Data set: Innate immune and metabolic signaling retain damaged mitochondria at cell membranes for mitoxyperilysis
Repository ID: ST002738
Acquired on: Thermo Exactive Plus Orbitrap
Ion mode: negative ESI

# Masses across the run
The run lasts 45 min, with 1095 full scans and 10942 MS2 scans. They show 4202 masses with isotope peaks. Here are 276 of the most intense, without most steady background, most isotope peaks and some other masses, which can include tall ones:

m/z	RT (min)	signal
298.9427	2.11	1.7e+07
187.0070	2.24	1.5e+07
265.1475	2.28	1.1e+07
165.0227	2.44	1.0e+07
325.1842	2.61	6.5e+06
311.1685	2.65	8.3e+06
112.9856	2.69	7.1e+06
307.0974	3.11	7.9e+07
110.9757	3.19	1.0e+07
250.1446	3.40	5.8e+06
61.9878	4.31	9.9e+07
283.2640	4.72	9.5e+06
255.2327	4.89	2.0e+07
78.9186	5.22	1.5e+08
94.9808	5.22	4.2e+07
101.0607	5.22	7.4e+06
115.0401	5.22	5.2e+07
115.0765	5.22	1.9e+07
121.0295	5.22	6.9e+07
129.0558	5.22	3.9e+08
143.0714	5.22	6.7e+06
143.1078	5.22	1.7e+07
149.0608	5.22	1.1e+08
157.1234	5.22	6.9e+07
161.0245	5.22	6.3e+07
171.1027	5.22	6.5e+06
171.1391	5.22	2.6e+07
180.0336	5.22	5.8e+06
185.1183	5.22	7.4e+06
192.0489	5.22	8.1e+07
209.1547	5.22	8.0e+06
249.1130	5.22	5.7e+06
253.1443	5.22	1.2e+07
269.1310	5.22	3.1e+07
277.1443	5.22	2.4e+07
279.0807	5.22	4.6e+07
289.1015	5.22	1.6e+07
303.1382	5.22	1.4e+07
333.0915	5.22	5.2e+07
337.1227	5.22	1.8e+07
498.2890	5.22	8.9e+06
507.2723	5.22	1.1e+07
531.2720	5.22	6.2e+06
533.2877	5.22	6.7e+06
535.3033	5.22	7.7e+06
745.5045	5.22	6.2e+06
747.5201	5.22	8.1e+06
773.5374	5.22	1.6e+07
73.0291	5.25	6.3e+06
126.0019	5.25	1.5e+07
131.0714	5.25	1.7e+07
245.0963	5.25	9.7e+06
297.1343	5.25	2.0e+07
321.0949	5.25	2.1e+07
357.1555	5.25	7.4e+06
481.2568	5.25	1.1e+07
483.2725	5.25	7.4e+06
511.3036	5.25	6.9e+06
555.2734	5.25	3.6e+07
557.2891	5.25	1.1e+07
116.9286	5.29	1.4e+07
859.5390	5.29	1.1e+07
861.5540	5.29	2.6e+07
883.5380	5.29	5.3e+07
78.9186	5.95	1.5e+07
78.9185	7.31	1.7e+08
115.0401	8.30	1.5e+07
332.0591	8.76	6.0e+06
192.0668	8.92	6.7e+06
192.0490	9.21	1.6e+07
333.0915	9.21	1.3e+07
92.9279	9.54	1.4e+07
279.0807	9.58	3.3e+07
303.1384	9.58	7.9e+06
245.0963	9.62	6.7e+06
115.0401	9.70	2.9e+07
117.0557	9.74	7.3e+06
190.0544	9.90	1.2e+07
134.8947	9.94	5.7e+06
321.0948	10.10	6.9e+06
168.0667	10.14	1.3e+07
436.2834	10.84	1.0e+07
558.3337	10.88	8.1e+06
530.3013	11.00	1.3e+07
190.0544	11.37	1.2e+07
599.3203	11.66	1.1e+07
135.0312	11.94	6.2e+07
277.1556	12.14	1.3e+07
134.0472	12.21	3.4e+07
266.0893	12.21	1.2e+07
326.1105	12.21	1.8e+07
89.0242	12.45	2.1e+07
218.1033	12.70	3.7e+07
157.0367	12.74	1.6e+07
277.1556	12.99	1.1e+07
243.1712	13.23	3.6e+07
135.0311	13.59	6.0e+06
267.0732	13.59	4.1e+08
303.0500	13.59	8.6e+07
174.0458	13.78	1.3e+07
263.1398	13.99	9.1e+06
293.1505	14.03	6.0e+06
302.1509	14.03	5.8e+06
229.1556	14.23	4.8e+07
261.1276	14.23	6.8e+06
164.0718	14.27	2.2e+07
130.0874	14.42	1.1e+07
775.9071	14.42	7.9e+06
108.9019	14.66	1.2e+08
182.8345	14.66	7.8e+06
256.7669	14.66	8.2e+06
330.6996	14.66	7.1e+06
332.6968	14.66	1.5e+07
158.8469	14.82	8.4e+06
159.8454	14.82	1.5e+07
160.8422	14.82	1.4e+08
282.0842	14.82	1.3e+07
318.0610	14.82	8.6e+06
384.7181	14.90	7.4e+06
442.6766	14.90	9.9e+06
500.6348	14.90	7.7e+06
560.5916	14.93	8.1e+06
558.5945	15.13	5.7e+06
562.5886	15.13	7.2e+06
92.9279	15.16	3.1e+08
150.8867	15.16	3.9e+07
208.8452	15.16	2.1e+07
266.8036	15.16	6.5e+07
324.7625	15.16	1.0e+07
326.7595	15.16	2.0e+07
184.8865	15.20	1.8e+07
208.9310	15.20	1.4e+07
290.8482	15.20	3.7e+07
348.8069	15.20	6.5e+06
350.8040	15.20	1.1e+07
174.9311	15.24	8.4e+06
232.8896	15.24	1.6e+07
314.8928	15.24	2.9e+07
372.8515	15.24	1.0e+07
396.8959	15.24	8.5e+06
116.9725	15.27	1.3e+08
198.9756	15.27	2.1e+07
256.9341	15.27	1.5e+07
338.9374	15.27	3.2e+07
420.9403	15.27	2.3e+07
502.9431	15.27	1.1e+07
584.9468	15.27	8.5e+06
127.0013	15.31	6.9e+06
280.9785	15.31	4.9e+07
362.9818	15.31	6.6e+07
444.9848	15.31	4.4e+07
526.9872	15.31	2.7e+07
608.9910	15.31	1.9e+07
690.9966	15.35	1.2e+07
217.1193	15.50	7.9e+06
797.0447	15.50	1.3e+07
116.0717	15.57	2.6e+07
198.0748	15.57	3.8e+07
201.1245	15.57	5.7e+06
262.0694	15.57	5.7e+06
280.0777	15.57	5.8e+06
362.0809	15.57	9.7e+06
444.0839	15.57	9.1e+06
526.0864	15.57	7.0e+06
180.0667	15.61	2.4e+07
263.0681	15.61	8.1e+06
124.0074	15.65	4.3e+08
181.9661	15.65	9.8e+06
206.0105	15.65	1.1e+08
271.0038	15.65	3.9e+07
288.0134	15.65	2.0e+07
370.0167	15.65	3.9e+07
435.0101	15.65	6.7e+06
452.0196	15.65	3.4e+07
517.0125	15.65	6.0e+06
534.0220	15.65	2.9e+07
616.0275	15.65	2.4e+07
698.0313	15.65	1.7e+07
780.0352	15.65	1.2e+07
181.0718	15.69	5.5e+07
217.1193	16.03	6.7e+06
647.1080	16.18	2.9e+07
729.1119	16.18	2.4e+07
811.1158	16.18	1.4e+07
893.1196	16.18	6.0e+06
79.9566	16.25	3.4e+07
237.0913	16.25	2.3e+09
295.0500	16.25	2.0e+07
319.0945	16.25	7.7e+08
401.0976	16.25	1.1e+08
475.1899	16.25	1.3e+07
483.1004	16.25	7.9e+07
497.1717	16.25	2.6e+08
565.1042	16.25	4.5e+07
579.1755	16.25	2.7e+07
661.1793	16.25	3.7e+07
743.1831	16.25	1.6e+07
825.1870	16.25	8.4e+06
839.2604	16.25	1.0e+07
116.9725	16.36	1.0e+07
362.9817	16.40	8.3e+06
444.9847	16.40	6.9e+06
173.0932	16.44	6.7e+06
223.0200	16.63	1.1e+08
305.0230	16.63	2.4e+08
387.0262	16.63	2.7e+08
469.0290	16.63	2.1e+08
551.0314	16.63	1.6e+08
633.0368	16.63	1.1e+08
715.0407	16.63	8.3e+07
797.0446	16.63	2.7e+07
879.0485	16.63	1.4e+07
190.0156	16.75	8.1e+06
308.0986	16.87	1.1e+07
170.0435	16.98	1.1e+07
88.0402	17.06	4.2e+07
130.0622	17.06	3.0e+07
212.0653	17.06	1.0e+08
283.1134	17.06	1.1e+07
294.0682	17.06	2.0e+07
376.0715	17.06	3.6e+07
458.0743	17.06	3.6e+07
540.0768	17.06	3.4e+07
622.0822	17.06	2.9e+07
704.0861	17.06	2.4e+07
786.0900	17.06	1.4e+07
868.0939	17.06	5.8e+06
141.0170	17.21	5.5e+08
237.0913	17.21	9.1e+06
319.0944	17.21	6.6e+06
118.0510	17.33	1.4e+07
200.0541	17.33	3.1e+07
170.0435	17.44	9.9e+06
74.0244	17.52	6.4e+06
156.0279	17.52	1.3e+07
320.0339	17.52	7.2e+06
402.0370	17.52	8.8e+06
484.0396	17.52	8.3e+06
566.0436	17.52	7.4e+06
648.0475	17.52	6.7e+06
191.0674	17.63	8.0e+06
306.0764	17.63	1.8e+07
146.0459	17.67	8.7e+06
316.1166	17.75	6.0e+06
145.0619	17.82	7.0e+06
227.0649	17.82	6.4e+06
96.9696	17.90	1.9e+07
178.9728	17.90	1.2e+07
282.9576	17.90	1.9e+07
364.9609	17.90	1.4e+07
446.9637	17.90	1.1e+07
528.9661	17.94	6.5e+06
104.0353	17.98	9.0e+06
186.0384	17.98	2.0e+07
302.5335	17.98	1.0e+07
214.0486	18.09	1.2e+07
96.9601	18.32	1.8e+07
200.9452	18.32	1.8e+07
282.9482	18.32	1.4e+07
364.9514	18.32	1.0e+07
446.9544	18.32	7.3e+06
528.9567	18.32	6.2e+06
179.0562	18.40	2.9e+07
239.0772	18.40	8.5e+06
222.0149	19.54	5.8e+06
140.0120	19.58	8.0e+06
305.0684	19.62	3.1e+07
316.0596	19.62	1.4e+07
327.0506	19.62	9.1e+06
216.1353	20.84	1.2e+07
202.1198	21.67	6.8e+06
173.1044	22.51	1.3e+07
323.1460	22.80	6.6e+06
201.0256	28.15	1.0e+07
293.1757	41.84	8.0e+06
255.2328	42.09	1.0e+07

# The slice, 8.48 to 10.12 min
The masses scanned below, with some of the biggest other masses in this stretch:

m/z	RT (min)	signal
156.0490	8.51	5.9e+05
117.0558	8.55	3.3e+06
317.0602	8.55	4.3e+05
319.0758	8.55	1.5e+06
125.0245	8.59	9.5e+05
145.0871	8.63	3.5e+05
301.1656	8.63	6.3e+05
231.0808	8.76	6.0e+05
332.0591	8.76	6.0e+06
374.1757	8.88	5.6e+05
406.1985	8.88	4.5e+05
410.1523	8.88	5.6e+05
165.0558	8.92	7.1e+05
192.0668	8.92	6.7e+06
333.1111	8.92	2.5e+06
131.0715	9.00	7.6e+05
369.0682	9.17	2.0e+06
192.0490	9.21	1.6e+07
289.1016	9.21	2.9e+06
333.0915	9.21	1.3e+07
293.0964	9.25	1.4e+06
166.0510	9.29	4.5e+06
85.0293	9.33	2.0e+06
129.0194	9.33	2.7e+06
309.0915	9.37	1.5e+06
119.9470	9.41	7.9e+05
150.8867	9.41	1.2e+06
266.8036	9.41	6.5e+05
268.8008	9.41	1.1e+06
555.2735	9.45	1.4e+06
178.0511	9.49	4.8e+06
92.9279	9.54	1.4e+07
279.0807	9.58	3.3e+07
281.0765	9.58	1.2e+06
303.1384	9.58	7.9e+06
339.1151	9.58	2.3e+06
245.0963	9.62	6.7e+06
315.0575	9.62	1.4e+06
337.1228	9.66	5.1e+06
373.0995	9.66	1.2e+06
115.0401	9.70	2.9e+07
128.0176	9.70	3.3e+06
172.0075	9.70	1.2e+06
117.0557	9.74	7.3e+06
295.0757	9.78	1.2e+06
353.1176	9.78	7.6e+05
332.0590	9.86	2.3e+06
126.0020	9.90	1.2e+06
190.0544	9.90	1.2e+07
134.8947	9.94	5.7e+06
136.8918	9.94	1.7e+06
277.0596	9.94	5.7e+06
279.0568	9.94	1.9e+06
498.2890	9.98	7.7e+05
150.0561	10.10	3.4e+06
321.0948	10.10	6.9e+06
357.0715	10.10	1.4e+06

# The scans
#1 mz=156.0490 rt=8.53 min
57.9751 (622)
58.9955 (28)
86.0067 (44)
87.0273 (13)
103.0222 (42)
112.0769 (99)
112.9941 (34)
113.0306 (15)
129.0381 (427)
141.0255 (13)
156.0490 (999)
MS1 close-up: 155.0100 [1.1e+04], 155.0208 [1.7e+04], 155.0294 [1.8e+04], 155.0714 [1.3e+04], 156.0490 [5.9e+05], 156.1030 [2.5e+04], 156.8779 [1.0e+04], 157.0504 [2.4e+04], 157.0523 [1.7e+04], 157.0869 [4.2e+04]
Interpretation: Ion C7H10NOS-, likely [M-H]- of C7H11NOS; structure open. (p = 0.90).
Annotated peaks:
- m/z 156.0490 C7H10NOS- precursor
- m/z 129.0381 C6H9OS- loss of HCN
- m/z 112.0769 C6H10NO- loss of CS
- m/z 103.0222 C4H7OS- loss of C3H3N
- m/z 86.0067 C3H4NS- loss of C4H6O
- m/z 58.9955 C2H3S- loss of C5H7NO
- m/z 57.9751 CNS- loss of C6H10O

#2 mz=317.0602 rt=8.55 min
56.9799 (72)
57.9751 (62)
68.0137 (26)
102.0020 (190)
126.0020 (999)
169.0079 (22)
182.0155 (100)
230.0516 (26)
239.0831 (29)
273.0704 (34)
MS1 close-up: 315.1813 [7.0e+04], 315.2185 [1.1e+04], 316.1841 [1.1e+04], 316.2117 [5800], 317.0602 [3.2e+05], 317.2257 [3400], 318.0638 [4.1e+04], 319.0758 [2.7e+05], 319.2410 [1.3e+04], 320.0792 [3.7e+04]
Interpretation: Ion C15H13N2O4S-, likely [M-H]- of C15H14N2O4S; structure open. (p = 0.99). Likely class: Carboxylic acids and derivatives.
Annotated peaks:
- m/z 182.0155 C7H6N2O2S-•
- m/z 126.0020 C5H4NOS- loss of C10H9NO3
- m/z 102.0020 C3H4NOS-
- m/z 57.9751 CNS-
- m/z 56.9799 C2HS-

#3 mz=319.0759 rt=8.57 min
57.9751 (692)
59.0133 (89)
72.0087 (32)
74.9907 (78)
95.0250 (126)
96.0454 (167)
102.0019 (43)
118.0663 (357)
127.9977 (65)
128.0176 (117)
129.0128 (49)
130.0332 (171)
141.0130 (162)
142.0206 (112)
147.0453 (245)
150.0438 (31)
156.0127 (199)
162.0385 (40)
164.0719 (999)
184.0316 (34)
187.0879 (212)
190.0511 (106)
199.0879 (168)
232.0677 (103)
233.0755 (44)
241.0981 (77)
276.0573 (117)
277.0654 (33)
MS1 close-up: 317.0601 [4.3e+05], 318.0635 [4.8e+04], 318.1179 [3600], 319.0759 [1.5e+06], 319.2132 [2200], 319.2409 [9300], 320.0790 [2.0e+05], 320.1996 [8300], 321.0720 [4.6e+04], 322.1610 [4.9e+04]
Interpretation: Ion C15H15N2O4S-, likely [M-H]- of C15H16N2O4S; structure open. (p = 0.99). Likely class: Carboxylic acids and derivatives.
Annotated peaks:
- m/z 276.0573 C13H12N2O3S-•
- m/z 241.0981 C14H13N2O2- loss of CH2O2S
- m/z 233.0755 C12H13N2OS- loss of C3H2O3
- m/z 232.0677 C12H12N2OS-•
- m/z 199.0879 C12H11N2O- loss of C3H4O3S
- m/z 190.0511 C10H8NO3- loss of C5H7NOS
- m/z 187.0879 C11H11N2O- loss of C4H4O3S
- m/z 164.0719 C9H10NO2- loss of C6H5NO2S
- m/z 156.0127 C6H6NO2S- loss of C9H9NO2
- m/z 147.0453 C9H7O2- loss of C6H8N2O2S
- m/z 142.0206 C5H6N2OS-•
- m/z 141.0130 C5H5N2OS- loss of C10H10O3
- m/z 130.0332 C5H8NOS- loss of C10H7NO3
- m/z 129.0128 C4H5N2OS- loss of C11H10O3
- m/z 128.0176 C5H6NOS- loss of C10H9NO3
- m/z 118.0663 C8H8N-
- m/z 102.0019 C3H4NOS-
- m/z 96.0454 C5H6NO-
- m/z 95.0250 C4H3N2O-
- m/z 74.9907 C2H3OS-
- m/z 59.0133 C2H3O2-
- m/z 57.9751 CNS-

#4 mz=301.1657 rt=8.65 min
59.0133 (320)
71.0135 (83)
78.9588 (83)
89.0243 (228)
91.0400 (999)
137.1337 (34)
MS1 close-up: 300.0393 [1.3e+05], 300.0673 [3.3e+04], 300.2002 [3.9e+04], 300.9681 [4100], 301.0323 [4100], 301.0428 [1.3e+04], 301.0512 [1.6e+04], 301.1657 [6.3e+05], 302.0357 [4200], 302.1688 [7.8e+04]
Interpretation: Ion formula probably C15H25O6-. (p = 0.88).
Annotated peaks:
- m/z 91.0400 C3H7O3-
- m/z 89.0243 C3H5O3-
- m/z 71.0135 C3H3O2-
- m/z 59.0133 C2H3O2-

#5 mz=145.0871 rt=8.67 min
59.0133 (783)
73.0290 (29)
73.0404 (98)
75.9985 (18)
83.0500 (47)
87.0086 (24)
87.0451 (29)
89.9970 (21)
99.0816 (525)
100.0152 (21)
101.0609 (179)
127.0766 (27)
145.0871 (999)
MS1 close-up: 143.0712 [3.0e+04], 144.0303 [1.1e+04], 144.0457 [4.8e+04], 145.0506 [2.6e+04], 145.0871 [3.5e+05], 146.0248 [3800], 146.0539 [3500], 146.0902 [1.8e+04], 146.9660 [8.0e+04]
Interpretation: Ion formula C7H13O3-; adduct and structure open. (p = 1.00).
Annotated peaks:
- m/z 145.0871 C7H13O3- precursor
- m/z 101.0609 C5H9O2- loss of C2H4O
- m/z 99.0816 C6H11O- loss of CH2O2
- m/z 83.0500 C5H7O- loss of C2H6O2
- m/z 59.0133 C2H3O2- loss of C5H10O

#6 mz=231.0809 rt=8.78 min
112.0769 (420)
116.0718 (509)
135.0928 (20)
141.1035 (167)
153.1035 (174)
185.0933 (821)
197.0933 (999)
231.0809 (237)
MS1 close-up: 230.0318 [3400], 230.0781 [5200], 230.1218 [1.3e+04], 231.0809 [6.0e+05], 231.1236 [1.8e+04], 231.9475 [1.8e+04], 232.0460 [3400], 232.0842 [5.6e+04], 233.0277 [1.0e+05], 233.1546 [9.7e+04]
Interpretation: Ion C9H15N2O3S-, likely [M-H]- of C9H16N2O3S; structure open. (p = 0.74). Likely class: Carboxylic acids and derivatives.
Annotated peaks:
- m/z 231.0809 C9H15N2O3S- precursor
- m/z 197.0933 C9H13N2O3- loss of H2S
- m/z 185.0933 C8H13N2O3- loss of CH2S
- m/z 153.1035 C8H13N2O- loss of CH2O2S
- m/z 141.1035 C7H13N2O- loss of C2H2O2S
- m/z 116.0718 C5H10NO2- loss of C4H5NOS
- m/z 112.0769 C6H10NO- loss of C3H5NO2S

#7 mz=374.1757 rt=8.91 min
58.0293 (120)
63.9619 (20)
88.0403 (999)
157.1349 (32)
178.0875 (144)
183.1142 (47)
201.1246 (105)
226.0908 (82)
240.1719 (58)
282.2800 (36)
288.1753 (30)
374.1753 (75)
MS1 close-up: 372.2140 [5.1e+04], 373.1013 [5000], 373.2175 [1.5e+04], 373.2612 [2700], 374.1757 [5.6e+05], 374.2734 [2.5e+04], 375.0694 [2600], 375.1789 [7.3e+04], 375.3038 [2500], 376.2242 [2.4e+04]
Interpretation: Ion C16H28N3O5S-, likely [M-H]- of C16H29N3O5S; structure open. (p = 0.98). Likely class: Carboxylic acids and derivatives.
Annotated peaks:
- m/z 374.1753 C16H28N3O5S- precursor
- m/z 240.1719 C12H22N3O2- loss of C4H6O3S
- m/z 226.0908 C11H16NO2S- loss of C5H12N2O3
- m/z 201.1246 C9H17N2O3- loss of C7H11NO2S
- m/z 183.1142 C9H15N2O2- loss of C7H13NO3S
- m/z 178.0875 C10H12NO2- loss of C6H16N2O3S
- m/z 88.0403 C3H6NO2-
- m/z 58.0293 C2H4NO-
Ranked candidates for C16H29N3O5S [M-H]-:
- 14% CSCCC(NC(C)=O)C(=O)NC(CC(C)C)C(=O)NC(C)C(=O)O (in silico)
- 4% CCC(C)C(NC(=O)C(CCSC)NC(C)=O)C(=O)NC(C)C(=O)O (in silico)
- 82% not listed

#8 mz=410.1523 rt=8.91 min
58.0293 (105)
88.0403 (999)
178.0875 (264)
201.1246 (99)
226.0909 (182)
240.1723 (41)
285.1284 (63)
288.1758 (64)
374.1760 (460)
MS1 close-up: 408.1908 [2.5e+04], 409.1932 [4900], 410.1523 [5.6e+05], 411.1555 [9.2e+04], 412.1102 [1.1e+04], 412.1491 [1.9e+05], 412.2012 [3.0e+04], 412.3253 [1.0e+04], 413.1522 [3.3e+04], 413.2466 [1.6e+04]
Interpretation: Comes out with scan 7, and the two masses fit one molecule, C16H29N3O5S, as [M-H]- there and [M+Cl]- here. The ion is then C16H29ClN3O5S-.
Annotated peaks:
- m/z 374.1760 C16H28N3O5S- loss of HCl
- m/z 288.1758 C13H26N3O2S- loss of C3H3ClO3
- m/z 285.1284 C13H21N2O3S- loss of C3H8ClNO2
- m/z 240.1723 C12H22N3O2- loss of C4H7ClO3S
- m/z 226.0909 C11H16NO2S- loss of C5H13ClN2O3
- m/z 201.1246 C9H17N2O3-
- m/z 178.0875 C10H12NO2-
- m/z 88.0403 C3H6NO2-
- m/z 58.0293 C2H4NO-
Ranked candidates for C16H29N3O5S [M+Cl]-:
- 7% CSCCC(NC(C)=O)C(=O)NC(CC(C)C)C(=O)NC(C)C(=O)O (in silico)
- 3% CCC(C)C(NC(=O)C(CCSC)NC(C)=O)C(=O)NC(C)C(=O)O (in silico)
- 90% not listed

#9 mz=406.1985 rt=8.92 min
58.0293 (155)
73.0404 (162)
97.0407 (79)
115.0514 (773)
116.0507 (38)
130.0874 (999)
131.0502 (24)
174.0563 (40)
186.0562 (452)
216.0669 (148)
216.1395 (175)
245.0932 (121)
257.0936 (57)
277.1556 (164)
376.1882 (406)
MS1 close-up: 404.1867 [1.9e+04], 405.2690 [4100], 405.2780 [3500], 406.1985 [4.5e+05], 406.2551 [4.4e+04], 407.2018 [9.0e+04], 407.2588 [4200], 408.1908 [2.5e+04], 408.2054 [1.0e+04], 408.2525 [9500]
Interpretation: Ion C20H28N3O6-, likely [M-H]- of C20H29N3O6; structure open. (p = 1.00). Likely class: Polypeptides.
Annotated peaks:
- m/z 376.1882 C19H26N3O5- loss of CH2O
- m/z 277.1556 C15H21N2O3- loss of C5H7NO3
- m/z 257.0936 C14H13N2O3- loss of C6H15NO3
- m/z 245.0932 C13H13N2O3- loss of C7H15NO3
- m/z 216.1395 C14H18NO- loss of C6H10N2O5
- m/z 216.0669 C12H10NO3- loss of C8H18N2O3
- m/z 186.0562 C11H8NO2-
- m/z 130.0874 C6H12NO2-
- m/z 115.0514 C4H7N2O2-
- m/z 97.0407 C4H5N2O-
- m/z 73.0404 C2H5N2O-
- m/z 58.0293 C2H4NO-
Ranked candidates for C20H29N3O6 [M-H]-:
- 18% CC(=O)NC(CO)C(=O)NC(Cc1ccccc1)C(=O)NC(CC(C)C)C(=O)O (in silico)
- 82% not listed

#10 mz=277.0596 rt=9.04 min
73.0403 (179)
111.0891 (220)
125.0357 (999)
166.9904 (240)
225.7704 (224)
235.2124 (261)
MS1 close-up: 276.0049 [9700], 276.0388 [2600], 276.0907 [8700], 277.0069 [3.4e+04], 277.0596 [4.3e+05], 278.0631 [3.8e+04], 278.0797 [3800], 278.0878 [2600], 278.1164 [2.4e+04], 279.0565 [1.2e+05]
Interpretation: [M+Cl]- of C10H14N2O5; best candidate, uncertain: Thymidine, Cc1cn(C2CC(O)C(CO)O2)c(=O)[nH]c1=O. (p = 0.64).
Annotated peaks:
- m/z 166.9904 C8H4ClO2-
- m/z 125.0357 C5H5N2O2- loss of C5H9ClO3
- m/z 73.0403 C2H5N2O-
Ranked candidates for C10H14N2O5 [M+Cl]-:
- 64% Thymidine, Cc1cn(C2CC(O)C(CO)O2)c(=O)[nH]c1=O
- 36% not listed

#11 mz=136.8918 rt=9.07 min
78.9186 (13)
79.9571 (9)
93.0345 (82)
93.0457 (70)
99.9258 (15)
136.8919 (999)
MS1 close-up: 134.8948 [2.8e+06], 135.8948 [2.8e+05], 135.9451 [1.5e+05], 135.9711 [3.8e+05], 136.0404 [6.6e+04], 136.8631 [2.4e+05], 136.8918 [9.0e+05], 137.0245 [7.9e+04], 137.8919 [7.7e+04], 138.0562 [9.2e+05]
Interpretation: Likely inorganic or metal-containing ion. This scan alone may not settle the call. (p = 0.78)

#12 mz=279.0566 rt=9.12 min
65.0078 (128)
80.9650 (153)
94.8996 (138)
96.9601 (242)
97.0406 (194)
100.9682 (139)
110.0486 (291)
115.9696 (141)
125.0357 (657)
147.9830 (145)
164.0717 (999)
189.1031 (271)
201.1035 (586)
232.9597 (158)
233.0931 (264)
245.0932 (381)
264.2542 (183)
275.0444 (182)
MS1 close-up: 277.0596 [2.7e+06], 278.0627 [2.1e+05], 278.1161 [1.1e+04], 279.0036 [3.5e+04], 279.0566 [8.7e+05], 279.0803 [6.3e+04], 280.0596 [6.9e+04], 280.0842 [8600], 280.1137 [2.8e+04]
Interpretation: Ion formula C10H14ClN2O5-; adduct and structure open. What was isolated is the M+2 isotope of that ion.

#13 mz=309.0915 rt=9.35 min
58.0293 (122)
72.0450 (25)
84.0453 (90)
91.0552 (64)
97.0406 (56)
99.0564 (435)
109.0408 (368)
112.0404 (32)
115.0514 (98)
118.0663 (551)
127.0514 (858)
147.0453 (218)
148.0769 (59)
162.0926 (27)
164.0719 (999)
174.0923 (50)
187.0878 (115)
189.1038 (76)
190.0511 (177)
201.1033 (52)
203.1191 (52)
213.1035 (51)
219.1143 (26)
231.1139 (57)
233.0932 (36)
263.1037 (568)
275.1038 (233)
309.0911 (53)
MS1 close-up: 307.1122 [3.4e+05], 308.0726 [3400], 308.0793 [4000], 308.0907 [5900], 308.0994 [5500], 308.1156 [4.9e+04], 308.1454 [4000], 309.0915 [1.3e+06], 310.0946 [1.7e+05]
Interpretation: Ion C14H17N2O4S-, likely [M-H]- of C14H18N2O4S; structure open. (p = 0.99). Likely class: Carboxylic acids and derivatives.
Annotated peaks:
- m/z 309.0911 C14H17N2O4S- precursor
- m/z 275.1038 C14H15N2O4- loss of H2S
- m/z 263.1037 C13H15N2O4- loss of CH2S
- m/z 231.1139 C13H15N2O2- loss of CH2O2S
- m/z 213.1035 C13H13N2O- loss of CH4O3S
- m/z 203.1191 C12H15N2O- loss of C2H2O3S
- m/z 201.1033 C12H13N2O- loss of C2H4O3S
- m/z 190.0511 C10H8NO3- loss of C4H9NOS
- m/z 189.1038 C11H13N2O- loss of C3H4O3S
- m/z 187.0878 C11H11N2O- loss of C3H6O3S
- m/z 174.0923 C11H12NO- loss of C3H5NO3S
- m/z 164.0719 C9H10NO2- loss of C5H7NO2S
- m/z 148.0769 C9H10NO- loss of C5H7NO3S
- m/z 147.0453 C9H7O2- loss of C5H10N2O2S
- m/z 127.0514 C5H7N2O2- loss of C9H10O2S
- m/z 118.0663 C8H8N- loss of C6H9NO4S
- m/z 115.0514 C4H7N2O2- loss of C10H10O2S
- m/z 109.0408 C5H5N2O-
- m/z 99.0564 C4H7N2O-
- m/z 97.0406 C4H5N2O-
- m/z 91.0552 C7H7-
- m/z 84.0453 C4H6NO-
- m/z 58.0293 C2H4NO-
Ranked candidates for C14H18N2O4S [M-H]-:
- 15% CC(=O)NC(CS)C(=O)NC(Cc1ccccc1)C(=O)O (in silico)
- 85% not listed

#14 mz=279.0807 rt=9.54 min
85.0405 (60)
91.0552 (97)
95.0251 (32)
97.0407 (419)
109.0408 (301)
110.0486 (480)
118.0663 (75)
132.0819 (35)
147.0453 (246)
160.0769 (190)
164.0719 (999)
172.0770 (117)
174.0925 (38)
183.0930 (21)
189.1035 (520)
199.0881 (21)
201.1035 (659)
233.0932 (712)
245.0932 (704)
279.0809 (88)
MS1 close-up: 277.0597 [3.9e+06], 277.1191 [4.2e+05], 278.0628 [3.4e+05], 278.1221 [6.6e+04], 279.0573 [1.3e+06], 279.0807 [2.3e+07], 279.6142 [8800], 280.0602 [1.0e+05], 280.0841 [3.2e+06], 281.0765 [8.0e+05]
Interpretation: Ion formula C13H15N2O3S-; adduct and structure open. (p = 0.99). Likely class: Carboxylic acids and derivatives.
Annotated peaks:
- m/z 279.0809 C13H15N2O3S- precursor
- m/z 245.0932 C13H13N2O3- loss of H2S
- m/z 233.0932 C12H13N2O3- loss of CH2S
- m/z 201.1035 C12H13N2O- loss of CH2O2S
- m/z 189.1035 C11H13N2O- loss of C2H2O2S
- m/z 172.0770 C11H10NO- loss of C2H5NO2S
- m/z 164.0719 C9H10NO2- loss of C4H5NOS
- m/z 160.0769 C10H10NO- loss of C3H5NO2S
- m/z 147.0453 C9H7O2- loss of C4H8N2OS
- m/z 118.0663 C8H8N- loss of C5H7NO3S
- m/z 110.0486 C5H6N2O-•
- m/z 109.0408 C5H5N2O- loss of C8H10O2S
- m/z 97.0407 C4H5N2O- loss of C9H10O2S
- m/z 91.0552 C7H7- loss of C6H8N2O3S
- m/z 85.0405 C3H5N2O- loss of C10H10O2S

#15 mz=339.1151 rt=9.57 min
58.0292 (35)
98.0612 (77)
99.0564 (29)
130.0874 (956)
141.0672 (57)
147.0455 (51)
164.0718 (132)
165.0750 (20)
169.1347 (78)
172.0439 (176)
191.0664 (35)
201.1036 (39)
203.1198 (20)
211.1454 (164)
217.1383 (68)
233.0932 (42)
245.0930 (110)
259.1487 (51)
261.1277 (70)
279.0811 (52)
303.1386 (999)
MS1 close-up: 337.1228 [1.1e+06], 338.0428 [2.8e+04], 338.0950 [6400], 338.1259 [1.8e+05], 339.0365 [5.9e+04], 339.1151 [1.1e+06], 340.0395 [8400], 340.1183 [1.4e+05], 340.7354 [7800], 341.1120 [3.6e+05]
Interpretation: Ion C13H24ClN2O4S-, likely [M+Cl]- of C13H24N2O4S; structure open. (p = 0.93). Likely class: Carboxylic acids and derivatives. Another ion of the same compound would help confirm this.
Annotated peaks:
- m/z 303.1386 C13H23N2O4S- loss of HCl
- m/z 261.1277 C11H21N2O3S- loss of C2H3ClO
- m/z 259.1487 C12H23N2O2S- loss of CHClO2
- m/z 217.1383 C10H21N2OS- loss of C3H3ClO3
- m/z 211.1454 C11H19N2O2- loss of C2H5ClO2S
- m/z 172.0439 C7H10NO2S- loss of C6H14ClNO2
- m/z 169.1347 C9H17N2O- loss of C4H7ClO3S
- m/z 164.0718 C9H10NO2-
- m/z 147.0455 C9H7O2-
- m/z 141.0672 C6H9N2O2- loss of C7H15ClO2S
- m/z 130.0874 C6H12NO2-
- m/z 98.0612 C5H8NO-

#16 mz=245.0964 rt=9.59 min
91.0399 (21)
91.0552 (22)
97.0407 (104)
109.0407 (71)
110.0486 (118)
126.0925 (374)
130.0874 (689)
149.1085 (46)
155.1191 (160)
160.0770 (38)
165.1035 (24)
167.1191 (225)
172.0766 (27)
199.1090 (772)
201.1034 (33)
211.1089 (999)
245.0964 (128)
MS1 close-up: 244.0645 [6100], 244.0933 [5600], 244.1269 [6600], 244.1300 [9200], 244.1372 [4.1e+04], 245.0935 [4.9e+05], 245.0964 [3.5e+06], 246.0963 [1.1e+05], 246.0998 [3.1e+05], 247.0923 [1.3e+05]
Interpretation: Ion formula C10H17N2O3S-; adduct and structure open. (p = 0.99). Likely class: Carboxylic acids and derivatives.
Annotated peaks:
- m/z 245.0964 C10H17N2O3S- precursor
- m/z 211.1089 C10H15N2O3- loss of H2S
- m/z 199.1090 C9H15N2O3- loss of CH2S
- m/z 167.1191 C9H15N2O- loss of CH2O2S
- m/z 155.1191 C8H15N2O- loss of C2H2O2S
- m/z 149.1085 C9H13N2- loss of CH4O3S
- m/z 130.0874 C6H12NO2- loss of C4H5NOS
- m/z 126.0925 C7H12NO- loss of C3H5NO2S
- m/z 110.0486 C5H6N2O-•
- m/z 109.0407 C5H5N2O- loss of C5H12O2S
- m/z 97.0407 C4H5N2O- loss of C6H12O2S

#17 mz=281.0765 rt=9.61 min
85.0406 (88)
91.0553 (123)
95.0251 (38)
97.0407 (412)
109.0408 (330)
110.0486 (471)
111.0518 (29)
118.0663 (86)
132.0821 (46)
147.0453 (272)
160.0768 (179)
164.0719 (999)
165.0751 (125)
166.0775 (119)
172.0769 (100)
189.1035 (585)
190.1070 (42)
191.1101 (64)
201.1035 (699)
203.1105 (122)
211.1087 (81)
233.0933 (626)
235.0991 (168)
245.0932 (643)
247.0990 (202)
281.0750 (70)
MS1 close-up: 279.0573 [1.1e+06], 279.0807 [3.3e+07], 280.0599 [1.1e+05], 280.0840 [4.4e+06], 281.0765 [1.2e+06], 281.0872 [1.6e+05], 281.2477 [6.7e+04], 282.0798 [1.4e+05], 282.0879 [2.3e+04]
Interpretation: Low-mass fragments fit 118.0663 C8H8N-, 109.0408 C5H5N2O-, 97.0407 C4H5N2O-, 91.0553 C7H7-, 85.0406 C3H5N2O-.

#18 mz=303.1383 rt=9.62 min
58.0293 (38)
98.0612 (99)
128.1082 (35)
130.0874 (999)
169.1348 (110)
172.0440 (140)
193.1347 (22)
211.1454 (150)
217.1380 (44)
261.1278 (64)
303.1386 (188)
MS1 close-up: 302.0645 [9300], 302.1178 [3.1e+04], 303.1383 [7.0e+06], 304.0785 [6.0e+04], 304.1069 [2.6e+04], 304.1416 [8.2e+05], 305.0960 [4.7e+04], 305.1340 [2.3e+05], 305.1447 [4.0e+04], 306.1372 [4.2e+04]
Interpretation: Elutes with scan 15, and together they fit one molecule, C13H24N2O4S, as [M+Cl]- there and [M-H]- here. So this ion is probably C13H23N2O4S-.
Annotated peaks:
- m/z 303.1386 C13H23N2O4S- precursor
- m/z 261.1278 C11H21N2O3S- loss of C2H2O
- m/z 217.1380 C10H21N2OS- loss of C3H2O3
- m/z 211.1454 C11H19N2O2- loss of C2H4O2S
- m/z 172.0440 C7H10NO2S- loss of C6H13NO2
- m/z 169.1348 C9H17N2O- loss of C4H6O3S
- m/z 130.0874 C6H12NO2- loss of C7H11NO2S
- m/z 98.0612 C5H8NO-

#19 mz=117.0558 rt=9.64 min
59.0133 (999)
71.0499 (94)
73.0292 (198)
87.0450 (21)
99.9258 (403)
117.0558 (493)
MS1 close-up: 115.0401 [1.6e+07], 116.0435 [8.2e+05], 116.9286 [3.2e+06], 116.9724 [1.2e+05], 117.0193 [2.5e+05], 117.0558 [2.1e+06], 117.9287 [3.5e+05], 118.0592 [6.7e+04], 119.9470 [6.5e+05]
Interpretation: Ion formula C5H9O3-; adduct and structure open. (p = 1.00).
Annotated peaks:
- m/z 117.0558 C5H9O3- precursor
- m/z 73.0292 C3H5O2- loss of C2H4O
- m/z 71.0499 C4H7O- loss of CH2O2
- m/z 59.0133 C2H3O2- loss of C3H6O

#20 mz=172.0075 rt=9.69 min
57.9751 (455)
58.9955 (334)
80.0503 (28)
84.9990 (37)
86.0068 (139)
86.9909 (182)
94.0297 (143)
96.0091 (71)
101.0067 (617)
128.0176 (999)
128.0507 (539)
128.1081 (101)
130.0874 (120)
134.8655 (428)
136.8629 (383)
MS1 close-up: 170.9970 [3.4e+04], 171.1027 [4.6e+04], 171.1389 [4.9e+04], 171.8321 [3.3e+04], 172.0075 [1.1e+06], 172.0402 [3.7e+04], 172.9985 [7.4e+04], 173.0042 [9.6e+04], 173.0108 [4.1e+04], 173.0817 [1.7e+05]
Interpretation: Ion formula C6H6NO3S-; adduct and structure open. (p = 0.98).
Annotated peaks:
- m/z 128.0176 C5H6NOS- loss of CO2
- m/z 101.0067 C4H5OS- loss of C2HNO2
- m/z 96.0091 C4H2NO2- loss of C2H4OS
- m/z 94.0297 C5H4NO- loss of CH2O2S
- m/z 86.9909 C3H3OS- loss of C3H3NO2
- m/z 86.0068 C3H4NS- loss of C3H2O3
- m/z 58.9955 C2H3S- loss of C4H3NO3
- m/z 57.9751 CNS- loss of C5H6O3

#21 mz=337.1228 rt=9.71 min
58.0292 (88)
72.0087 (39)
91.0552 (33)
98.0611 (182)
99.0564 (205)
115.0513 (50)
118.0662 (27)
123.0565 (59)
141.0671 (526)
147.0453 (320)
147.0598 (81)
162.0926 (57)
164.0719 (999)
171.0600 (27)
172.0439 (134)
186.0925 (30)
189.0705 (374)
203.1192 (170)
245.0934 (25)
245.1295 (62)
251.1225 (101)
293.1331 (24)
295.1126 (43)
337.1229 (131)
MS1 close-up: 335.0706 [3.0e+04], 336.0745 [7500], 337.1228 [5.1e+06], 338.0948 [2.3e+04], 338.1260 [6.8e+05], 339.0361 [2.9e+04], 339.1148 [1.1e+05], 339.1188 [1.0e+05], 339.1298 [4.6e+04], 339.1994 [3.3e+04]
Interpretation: Ion formula C16H21N2O4S-; adduct and structure open. (p = 1.00). Likely class: Carboxylic acids and derivatives.
Annotated peaks:
- m/z 337.1229 C16H21N2O4S- precursor
- m/z 295.1126 C14H19N2O3S- loss of C2H2O
- m/z 251.1225 C13H19N2OS- loss of C3H2O3
- m/z 245.1295 C14H17N2O2- loss of C2H4O2S
- m/z 203.1192 C12H15N2O- loss of C4H6O3S
- m/z 172.0439 C7H10NO2S- loss of C9H11NO2
- m/z 164.0719 C9H10NO2- loss of C7H11NO2S
- m/z 162.0926 C10H12NO- loss of C6H9NO3S
- m/z 147.0598 C5H11N2OS- loss of C11H10O3
- m/z 147.0453 C9H7O2- loss of C7H14N2O2S
- m/z 141.0671 C6H9N2O2- loss of C10H12O2S
- m/z 123.0565 C6H7N2O-
- m/z 115.0513 C4H7N2O2-
- m/z 99.0564 C4H7N2O-
- m/z 98.0611 C5H8NO-
- m/z 58.0292 C2H4NO-

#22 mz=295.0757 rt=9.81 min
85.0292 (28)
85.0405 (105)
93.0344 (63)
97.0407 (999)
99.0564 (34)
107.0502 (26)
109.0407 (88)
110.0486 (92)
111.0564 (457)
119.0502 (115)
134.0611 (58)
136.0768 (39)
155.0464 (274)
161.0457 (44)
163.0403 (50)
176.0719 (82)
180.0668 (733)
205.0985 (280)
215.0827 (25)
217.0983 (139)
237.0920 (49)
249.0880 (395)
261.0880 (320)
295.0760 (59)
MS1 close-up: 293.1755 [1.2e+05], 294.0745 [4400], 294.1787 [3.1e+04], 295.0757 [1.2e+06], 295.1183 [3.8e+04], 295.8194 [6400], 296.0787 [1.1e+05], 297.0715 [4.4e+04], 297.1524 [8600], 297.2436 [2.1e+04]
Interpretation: [M-H]- of C13H16N2O4S; a weak lead is O=C(O)C(Cc1ccc(O)cc1)NC(=O)C1CSCN1 or something close to it. (p = 0.52). Likely class: Carboxylic acids and derivatives.
Annotated peaks:
- m/z 295.0760 C13H15N2O4S- precursor
- m/z 261.0880 C13H13N2O4- loss of H2S
- m/z 249.0880 C12H13N2O4- loss of CH2S
- m/z 217.0983 C12H13N2O2- loss of CH2O2S
- m/z 205.0985 C11H13N2O2- loss of C2H2O2S
- m/z 180.0668 C9H10NO3- loss of C4H5NOS
- m/z 176.0719 C10H10NO2- loss of C3H5NO2S
- m/z 163.0403 C9H7O3- loss of C4H8N2OS
- m/z 155.0464 C6H7N2O3- loss of C7H8OS
- m/z 134.0611 C8H8NO- loss of C5H7NO3S
- m/z 119.0502 C8H7O- loss of C5H8N2O3S
- m/z 111.0564 C5H7N2O- loss of C8H8O3S
- m/z 109.0407 C5H5N2O- loss of C8H10O3S
- m/z 97.0407 C4H5N2O- loss of C9H10O3S
- m/z 93.0344 C6H5O-
- m/z 85.0405 C3H5N2O-
Ranked candidates for C13H16N2O4S [M-H]-:
- 41% O=C(O)C(Cc1ccc(O)cc1)NC(=O)C1CSCN1
- 59% not listed

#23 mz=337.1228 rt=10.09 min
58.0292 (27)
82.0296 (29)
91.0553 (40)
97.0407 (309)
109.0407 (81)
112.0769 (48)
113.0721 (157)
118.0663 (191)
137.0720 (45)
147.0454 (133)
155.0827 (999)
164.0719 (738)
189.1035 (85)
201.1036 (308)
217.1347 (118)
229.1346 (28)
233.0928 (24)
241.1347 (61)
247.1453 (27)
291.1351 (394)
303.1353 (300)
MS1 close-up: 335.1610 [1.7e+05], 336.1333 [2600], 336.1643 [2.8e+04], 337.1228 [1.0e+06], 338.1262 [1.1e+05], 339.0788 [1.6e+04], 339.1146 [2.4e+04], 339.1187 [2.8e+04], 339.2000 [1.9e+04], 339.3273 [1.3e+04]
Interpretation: Ion C16H21N2O4S-, likely [M-H]- of C16H22N2O4S; structure open. (p = 0.93). Likely class: Carboxylic acids and derivatives.
Annotated peaks:
- m/z 303.1353 C16H19N2O4- loss of H2S
- m/z 291.1351 C15H19N2O4- loss of CH2S
- m/z 241.1347 C15H17N2O- loss of CH4O3S
- m/z 217.1347 C13H17N2O- loss of C3H4O3S
- m/z 201.1036 C12H13N2O- loss of C4H8O3S
- m/z 189.1035 C11H13N2O- loss of C5H8O3S
- m/z 164.0719 C9H10NO2- loss of C7H11NO2S
- m/z 155.0827 C7H11N2O2- loss of C9H10O2S
- m/z 147.0454 C9H7O2- loss of C7H14N2O2S
- m/z 137.0720 C7H9N2O-
- m/z 118.0663 C8H8N-
- m/z 113.0721 C5H9N2O-
- m/z 112.0769 C6H10NO-
- m/z 109.0407 C5H5N2O-
- m/z 97.0407 C4H5N2O-
- m/z 91.0553 C7H7-

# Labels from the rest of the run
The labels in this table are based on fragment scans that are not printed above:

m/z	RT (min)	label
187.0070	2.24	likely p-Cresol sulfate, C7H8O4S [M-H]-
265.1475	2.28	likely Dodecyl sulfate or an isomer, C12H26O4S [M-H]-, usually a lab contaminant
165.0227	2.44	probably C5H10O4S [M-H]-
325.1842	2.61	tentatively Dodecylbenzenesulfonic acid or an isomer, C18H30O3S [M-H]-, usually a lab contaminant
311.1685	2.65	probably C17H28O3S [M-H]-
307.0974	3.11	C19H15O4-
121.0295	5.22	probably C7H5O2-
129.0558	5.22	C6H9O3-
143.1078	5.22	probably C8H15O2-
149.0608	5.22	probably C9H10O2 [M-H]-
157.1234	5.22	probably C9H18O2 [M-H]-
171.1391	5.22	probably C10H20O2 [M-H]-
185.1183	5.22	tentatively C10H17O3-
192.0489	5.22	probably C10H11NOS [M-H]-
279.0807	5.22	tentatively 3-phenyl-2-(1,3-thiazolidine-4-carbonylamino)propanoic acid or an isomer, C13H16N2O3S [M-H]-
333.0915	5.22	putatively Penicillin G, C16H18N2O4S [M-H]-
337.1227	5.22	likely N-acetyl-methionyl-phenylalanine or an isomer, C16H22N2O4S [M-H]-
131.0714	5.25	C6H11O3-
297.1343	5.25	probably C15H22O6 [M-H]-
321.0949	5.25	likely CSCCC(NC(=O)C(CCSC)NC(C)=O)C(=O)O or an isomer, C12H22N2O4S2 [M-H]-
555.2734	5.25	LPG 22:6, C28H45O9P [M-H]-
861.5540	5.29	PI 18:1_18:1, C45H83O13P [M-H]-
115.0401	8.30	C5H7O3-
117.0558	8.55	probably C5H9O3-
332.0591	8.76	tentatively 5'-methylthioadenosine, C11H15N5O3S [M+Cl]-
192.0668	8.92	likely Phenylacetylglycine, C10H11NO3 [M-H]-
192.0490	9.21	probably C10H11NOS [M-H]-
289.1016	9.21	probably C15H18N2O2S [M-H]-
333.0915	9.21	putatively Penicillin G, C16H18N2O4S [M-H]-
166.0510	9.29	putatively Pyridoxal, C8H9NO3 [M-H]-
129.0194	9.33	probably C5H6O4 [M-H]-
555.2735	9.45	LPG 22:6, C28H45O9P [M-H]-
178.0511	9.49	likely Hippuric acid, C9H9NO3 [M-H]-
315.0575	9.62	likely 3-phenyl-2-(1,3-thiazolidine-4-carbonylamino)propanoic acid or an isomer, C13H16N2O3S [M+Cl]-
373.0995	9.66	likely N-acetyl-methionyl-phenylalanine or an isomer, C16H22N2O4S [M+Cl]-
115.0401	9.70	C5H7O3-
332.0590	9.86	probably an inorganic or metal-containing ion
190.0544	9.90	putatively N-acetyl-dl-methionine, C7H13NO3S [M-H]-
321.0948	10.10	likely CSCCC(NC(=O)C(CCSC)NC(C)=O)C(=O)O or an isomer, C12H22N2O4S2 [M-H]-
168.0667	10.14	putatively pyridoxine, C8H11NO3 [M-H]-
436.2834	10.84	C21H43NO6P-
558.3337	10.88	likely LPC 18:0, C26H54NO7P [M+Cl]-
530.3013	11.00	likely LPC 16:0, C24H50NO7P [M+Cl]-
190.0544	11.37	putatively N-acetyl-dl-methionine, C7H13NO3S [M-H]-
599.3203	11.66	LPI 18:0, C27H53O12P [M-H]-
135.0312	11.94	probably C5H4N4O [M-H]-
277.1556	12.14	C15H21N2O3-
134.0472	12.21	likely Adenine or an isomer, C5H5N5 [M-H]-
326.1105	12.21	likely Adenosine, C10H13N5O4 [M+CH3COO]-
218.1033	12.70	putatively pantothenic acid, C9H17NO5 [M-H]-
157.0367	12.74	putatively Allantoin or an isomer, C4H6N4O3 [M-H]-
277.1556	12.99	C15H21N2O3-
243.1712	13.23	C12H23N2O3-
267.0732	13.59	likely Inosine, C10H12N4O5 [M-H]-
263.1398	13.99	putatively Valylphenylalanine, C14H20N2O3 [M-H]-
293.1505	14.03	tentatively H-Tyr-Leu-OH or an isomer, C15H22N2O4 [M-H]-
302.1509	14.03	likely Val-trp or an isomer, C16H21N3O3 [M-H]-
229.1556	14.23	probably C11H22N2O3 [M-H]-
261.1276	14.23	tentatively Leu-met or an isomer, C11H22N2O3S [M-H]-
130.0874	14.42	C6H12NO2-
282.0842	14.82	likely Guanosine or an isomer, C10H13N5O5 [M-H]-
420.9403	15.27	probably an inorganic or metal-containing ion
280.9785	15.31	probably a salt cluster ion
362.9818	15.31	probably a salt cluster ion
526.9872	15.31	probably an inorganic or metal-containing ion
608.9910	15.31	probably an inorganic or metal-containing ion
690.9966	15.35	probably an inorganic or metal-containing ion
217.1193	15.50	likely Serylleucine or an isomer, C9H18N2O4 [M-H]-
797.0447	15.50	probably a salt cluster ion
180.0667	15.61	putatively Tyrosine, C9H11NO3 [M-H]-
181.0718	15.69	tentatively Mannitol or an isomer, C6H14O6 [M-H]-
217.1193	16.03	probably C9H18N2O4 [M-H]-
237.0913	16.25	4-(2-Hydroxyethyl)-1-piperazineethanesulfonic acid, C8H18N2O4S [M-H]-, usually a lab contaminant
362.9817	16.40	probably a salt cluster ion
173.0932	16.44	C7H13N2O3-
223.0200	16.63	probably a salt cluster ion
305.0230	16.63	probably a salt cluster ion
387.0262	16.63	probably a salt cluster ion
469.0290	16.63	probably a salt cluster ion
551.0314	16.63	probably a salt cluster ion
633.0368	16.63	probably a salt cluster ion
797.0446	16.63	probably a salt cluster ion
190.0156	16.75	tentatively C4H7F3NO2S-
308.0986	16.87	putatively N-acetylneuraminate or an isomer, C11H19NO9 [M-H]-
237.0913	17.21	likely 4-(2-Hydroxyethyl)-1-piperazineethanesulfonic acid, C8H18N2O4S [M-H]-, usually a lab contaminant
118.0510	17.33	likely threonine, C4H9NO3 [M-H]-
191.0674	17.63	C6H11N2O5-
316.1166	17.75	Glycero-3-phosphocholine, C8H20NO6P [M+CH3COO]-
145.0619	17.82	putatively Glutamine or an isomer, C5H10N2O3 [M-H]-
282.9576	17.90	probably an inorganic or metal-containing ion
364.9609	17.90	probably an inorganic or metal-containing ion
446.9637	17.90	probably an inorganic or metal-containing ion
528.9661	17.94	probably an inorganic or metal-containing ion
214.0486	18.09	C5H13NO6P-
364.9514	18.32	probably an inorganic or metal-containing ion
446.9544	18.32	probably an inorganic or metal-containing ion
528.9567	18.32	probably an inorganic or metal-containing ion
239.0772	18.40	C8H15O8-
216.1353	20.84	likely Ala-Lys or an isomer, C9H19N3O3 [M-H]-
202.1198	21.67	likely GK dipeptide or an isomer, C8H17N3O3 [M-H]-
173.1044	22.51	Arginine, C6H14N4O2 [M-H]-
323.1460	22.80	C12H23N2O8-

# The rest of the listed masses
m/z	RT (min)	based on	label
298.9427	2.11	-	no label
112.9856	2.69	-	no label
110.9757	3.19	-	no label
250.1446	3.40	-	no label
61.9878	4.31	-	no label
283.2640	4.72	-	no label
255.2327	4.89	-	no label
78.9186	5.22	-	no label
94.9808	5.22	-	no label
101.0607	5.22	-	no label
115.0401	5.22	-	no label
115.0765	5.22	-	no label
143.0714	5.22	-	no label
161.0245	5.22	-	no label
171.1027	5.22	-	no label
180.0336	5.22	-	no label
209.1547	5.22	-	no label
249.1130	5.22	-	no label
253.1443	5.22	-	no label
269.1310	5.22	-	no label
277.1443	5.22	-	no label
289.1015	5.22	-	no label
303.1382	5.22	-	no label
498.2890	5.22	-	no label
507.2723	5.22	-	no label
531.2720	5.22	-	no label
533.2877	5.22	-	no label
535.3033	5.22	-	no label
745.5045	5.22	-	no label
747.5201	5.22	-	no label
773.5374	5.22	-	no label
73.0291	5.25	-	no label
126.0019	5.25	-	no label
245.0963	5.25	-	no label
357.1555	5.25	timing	probably [M+CH3COO]- of the molecule that gives 297.1343 (C15H22O6)
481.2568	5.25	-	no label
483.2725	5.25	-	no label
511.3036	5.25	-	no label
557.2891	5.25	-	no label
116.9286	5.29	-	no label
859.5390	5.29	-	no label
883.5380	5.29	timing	probably [M+Na-2H]- of the molecule that gives 861.5540 (PI 18:1_18:1)
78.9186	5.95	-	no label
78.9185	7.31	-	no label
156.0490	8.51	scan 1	probably C7H11NOS [M-H]-
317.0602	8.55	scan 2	probably C15H14N2O4S [M-H]-
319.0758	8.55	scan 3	probably C15H16N2O4S [M-H]-
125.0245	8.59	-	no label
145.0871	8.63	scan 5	C7H13O3-
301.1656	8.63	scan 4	tentatively C15H25O6-
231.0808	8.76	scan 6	probably C9H16N2O3S [M-H]-
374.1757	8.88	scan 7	probably C16H29N3O5S [M-H]-
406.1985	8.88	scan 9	probably C20H29N3O6 [M-H]-
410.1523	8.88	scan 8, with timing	probably [M+Cl]- of the molecule that gives 374.1757 (C16H29N3O5S)
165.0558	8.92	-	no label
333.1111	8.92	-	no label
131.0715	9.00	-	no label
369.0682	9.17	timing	probably [M+Cl]- of the molecule that gives 333.0915 (putatively Penicillin G)
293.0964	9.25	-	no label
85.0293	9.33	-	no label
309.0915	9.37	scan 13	probably C14H18N2O4S [M-H]-
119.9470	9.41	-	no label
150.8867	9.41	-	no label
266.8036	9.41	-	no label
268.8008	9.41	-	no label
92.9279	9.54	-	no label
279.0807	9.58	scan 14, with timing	probably [M-H]- of the molecule that gives 315.0575 (C13H16N2O3S)
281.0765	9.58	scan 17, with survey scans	probably an isotope peak of 279.0807
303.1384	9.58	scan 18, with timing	probably [M-H]- of the molecule that gives 339.1151 (C13H24N2O4S)
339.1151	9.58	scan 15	probably C13H24N2O4S [M+Cl]-
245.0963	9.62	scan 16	C10H17N2O3S-
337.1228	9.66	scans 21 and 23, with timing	probably [M-H]- of the molecule that gives 373.0995 (likely N-acetyl-methionyl-phenylalanine or an isomer)
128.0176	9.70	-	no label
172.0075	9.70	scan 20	C6H6NO3S-
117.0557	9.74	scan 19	C5H9O3-
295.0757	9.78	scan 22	tentatively O=C(O)C(Cc1ccc(O)cc1)NC(=O)C1CSCN1 or an isomer, C13H16N2O4S [M-H]-
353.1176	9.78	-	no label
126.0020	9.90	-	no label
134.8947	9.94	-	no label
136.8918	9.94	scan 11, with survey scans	probably an isotope peak of 134.8947
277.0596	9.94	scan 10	tentatively Thymidine, C10H14N2O5 [M+Cl]-
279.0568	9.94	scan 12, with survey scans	probably an isotope peak of 277.0596
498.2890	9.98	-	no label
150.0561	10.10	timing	probably [M-H-H2O]- of the molecule that gives 168.0667 (putatively pyridoxine)
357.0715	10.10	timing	probably [M+Cl]- of the molecule that gives 321.0948 (likely CSCCC(NC(=O)C(CCSC)NC(C)=O)C(=O)O or an isomer)
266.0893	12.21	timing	probably [M-H]- of the molecule that gives 326.1105 (likely Adenosine)
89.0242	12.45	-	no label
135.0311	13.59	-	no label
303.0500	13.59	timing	probably [M+Cl]- of the molecule that gives 267.0732 (likely Inosine)
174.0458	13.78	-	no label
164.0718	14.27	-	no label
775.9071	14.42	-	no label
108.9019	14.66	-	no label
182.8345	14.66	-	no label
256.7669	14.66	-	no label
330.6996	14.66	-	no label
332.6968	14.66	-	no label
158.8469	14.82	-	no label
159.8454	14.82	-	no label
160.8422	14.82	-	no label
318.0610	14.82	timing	probably [M+Cl]- of the molecule that gives 282.0842 (likely Guanosine or an isomer)
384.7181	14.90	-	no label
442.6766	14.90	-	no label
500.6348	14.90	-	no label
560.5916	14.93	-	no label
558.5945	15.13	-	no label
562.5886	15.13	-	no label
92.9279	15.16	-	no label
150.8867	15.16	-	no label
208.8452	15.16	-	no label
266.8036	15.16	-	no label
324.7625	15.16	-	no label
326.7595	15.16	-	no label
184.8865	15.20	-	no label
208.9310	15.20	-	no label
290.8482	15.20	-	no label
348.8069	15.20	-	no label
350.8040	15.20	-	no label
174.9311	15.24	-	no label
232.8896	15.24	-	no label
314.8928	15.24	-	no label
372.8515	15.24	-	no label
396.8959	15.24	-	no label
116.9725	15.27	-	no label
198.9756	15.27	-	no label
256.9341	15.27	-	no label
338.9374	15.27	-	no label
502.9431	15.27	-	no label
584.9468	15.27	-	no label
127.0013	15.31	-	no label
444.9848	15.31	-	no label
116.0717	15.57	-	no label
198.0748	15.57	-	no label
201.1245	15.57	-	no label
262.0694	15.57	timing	probably [M-H+CH3COONa]- of the molecule that gives 180.0667 (putatively Tyrosine)
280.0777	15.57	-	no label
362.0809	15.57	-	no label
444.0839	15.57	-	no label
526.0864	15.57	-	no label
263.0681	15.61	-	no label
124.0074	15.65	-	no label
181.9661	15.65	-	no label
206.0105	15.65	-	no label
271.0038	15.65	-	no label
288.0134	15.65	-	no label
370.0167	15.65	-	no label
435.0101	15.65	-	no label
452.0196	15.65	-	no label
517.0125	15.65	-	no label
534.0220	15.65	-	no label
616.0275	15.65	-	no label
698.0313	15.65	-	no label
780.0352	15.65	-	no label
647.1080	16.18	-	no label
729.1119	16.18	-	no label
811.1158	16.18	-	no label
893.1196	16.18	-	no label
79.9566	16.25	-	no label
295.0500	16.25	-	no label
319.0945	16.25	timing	probably [M-H+CH3COONa]- of the molecule that gives 237.0913 (C8H18N2O4S), usually a lab contaminant
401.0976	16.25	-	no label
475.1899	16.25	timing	probably [2M-H]- of the molecule that gives 237.0913 (C8H18N2O4S), usually a lab contaminant
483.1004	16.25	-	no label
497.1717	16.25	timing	probably [2M+Na-2H]- of the molecule that gives 237.0913 (C8H18N2O4S), usually a lab contaminant
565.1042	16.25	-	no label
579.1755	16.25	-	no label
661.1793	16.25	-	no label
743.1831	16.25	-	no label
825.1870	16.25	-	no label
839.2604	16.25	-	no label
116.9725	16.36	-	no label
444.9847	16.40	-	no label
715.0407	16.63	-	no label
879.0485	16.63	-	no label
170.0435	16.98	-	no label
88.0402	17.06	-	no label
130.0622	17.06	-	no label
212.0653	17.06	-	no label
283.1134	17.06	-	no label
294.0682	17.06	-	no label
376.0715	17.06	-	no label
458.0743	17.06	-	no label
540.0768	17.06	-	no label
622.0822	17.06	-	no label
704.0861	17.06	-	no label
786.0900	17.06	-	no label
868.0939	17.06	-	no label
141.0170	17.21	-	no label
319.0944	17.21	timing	probably [M-H+CH3COONa]- of the molecule that gives 237.0913 (C8H18N2O4S), usually a lab contaminant
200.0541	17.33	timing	probably [M-H+CH3COONa]- of the molecule that gives 118.0510 (likely threonine)
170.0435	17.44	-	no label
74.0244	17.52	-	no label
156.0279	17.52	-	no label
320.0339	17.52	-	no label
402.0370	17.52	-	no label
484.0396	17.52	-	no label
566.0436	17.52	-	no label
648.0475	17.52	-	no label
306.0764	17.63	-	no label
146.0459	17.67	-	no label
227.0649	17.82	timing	probably [M-H+CH3COONa]- of the molecule that gives 145.0619 (putatively Glutamine or an isomer)
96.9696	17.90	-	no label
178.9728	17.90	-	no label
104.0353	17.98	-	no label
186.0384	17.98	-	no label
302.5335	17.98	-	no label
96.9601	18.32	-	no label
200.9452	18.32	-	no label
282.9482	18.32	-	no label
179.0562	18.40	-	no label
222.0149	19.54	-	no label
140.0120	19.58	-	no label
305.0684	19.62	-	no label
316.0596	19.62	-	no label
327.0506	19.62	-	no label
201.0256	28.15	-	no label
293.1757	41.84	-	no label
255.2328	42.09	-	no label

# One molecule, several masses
- At 5.25 min, 2 masses probably come from one molecule, C15H22O6: 297.1343 [M-H]- and 357.1555 [M+CH3COO]-.
- At 5.29 min, 2 masses probably come from one molecule, PI 18:1_18:1 (C45H83O13P): 861.5540 [M-H]- and 883.5380 [M+Na-2H]-.
- At 8.88 min, 2 masses probably come from one molecule, C16H29N3O5S: 374.1757 [M-H]- and 410.1523 [M+Cl]-.
- At 9.21 min, 2 masses probably come from one molecule, putatively Penicillin G (C16H18N2O4S): 333.0915 [M-H]- and 369.0682 [M+Cl]-.
- At 9.58 min, 2 masses probably come from one molecule, C13H24N2O4S: 339.1151 [M+Cl]- and 303.1384 [M-H]-.
- At 9.62 min, 2 masses probably come from one molecule, likely 3-phenyl-2-(1,3-thiazolidine-4-carbonylamino)propanoic acid or an isomer (C13H16N2O3S): 315.0575 [M+Cl]- and 279.0807 [M-H]-.
- At 9.66 min, 2 masses probably come from one molecule, likely N-acetyl-methionyl-phenylalanine or an isomer (C16H22N2O4S): 373.0995 [M+Cl]- and 337.1228 [M-H]-.
- At 10.10 min, 2 masses probably come from one molecule, likely CSCCC(NC(=O)C(CCSC)NC(C)=O)C(=O)O or an isomer (C12H22N2O4S2): 321.0948 [M-H]- and 357.0715 [M+Cl]-.
- At 10.14 min, 2 masses probably come from one molecule, putatively pyridoxine (C8H11NO3): 168.0667 [M-H]- and 150.0561 [M-H-H2O]-.
- At 12.21 min, 2 masses probably come from one molecule, likely Adenosine (C10H13N5O4): 326.1105 [M+CH3COO]- and 266.0893 [M-H]-.
- At 13.59 min, 2 masses probably come from one molecule, likely Inosine (C10H12N4O5): 267.0732 [M-H]- and 303.0500 [M+Cl]-.
- At 14.82 min, 2 masses probably come from one molecule, likely Guanosine or an isomer (C10H13N5O5): 282.0842 [M-H]- and 318.0610 [M+Cl]-.
- At 15.61 min, 2 masses probably come from one molecule, putatively Tyrosine (C9H11NO3): 180.0667 [M-H]- and 262.0694 [M-H+CH3COONa]-.
- At 16.25 min, 4 masses probably come from one molecule, 4-(2-Hydroxyethyl)-1-piperazineethanesulfonic acid (C8H18N2O4S), usually a lab contaminant: 237.0913 [M-H]-, 319.0945 [M-H+CH3COONa]-, 475.1899 [2M-H]- and 497.1717 [2M+Na-2H]-.
- At 17.21 min, 2 masses probably come from one molecule, likely 4-(2-Hydroxyethyl)-1-piperazineethanesulfonic acid (C8H18N2O4S), usually a lab contaminant: 237.0913 [M-H]- and 319.0944 [M-H+CH3COONa]-.
- At 17.33 min, 2 masses probably come from one molecule, likely threonine (C4H9NO3): 118.0510 [M-H]- and 200.0541 [M-H+CH3COONa]-.
- At 17.82 min, 2 masses probably come from one molecule, putatively Glutamine or an isomer (C5H10N2O3): 145.0619 [M-H]- and 227.0649 [M-H+CH3COONa]-.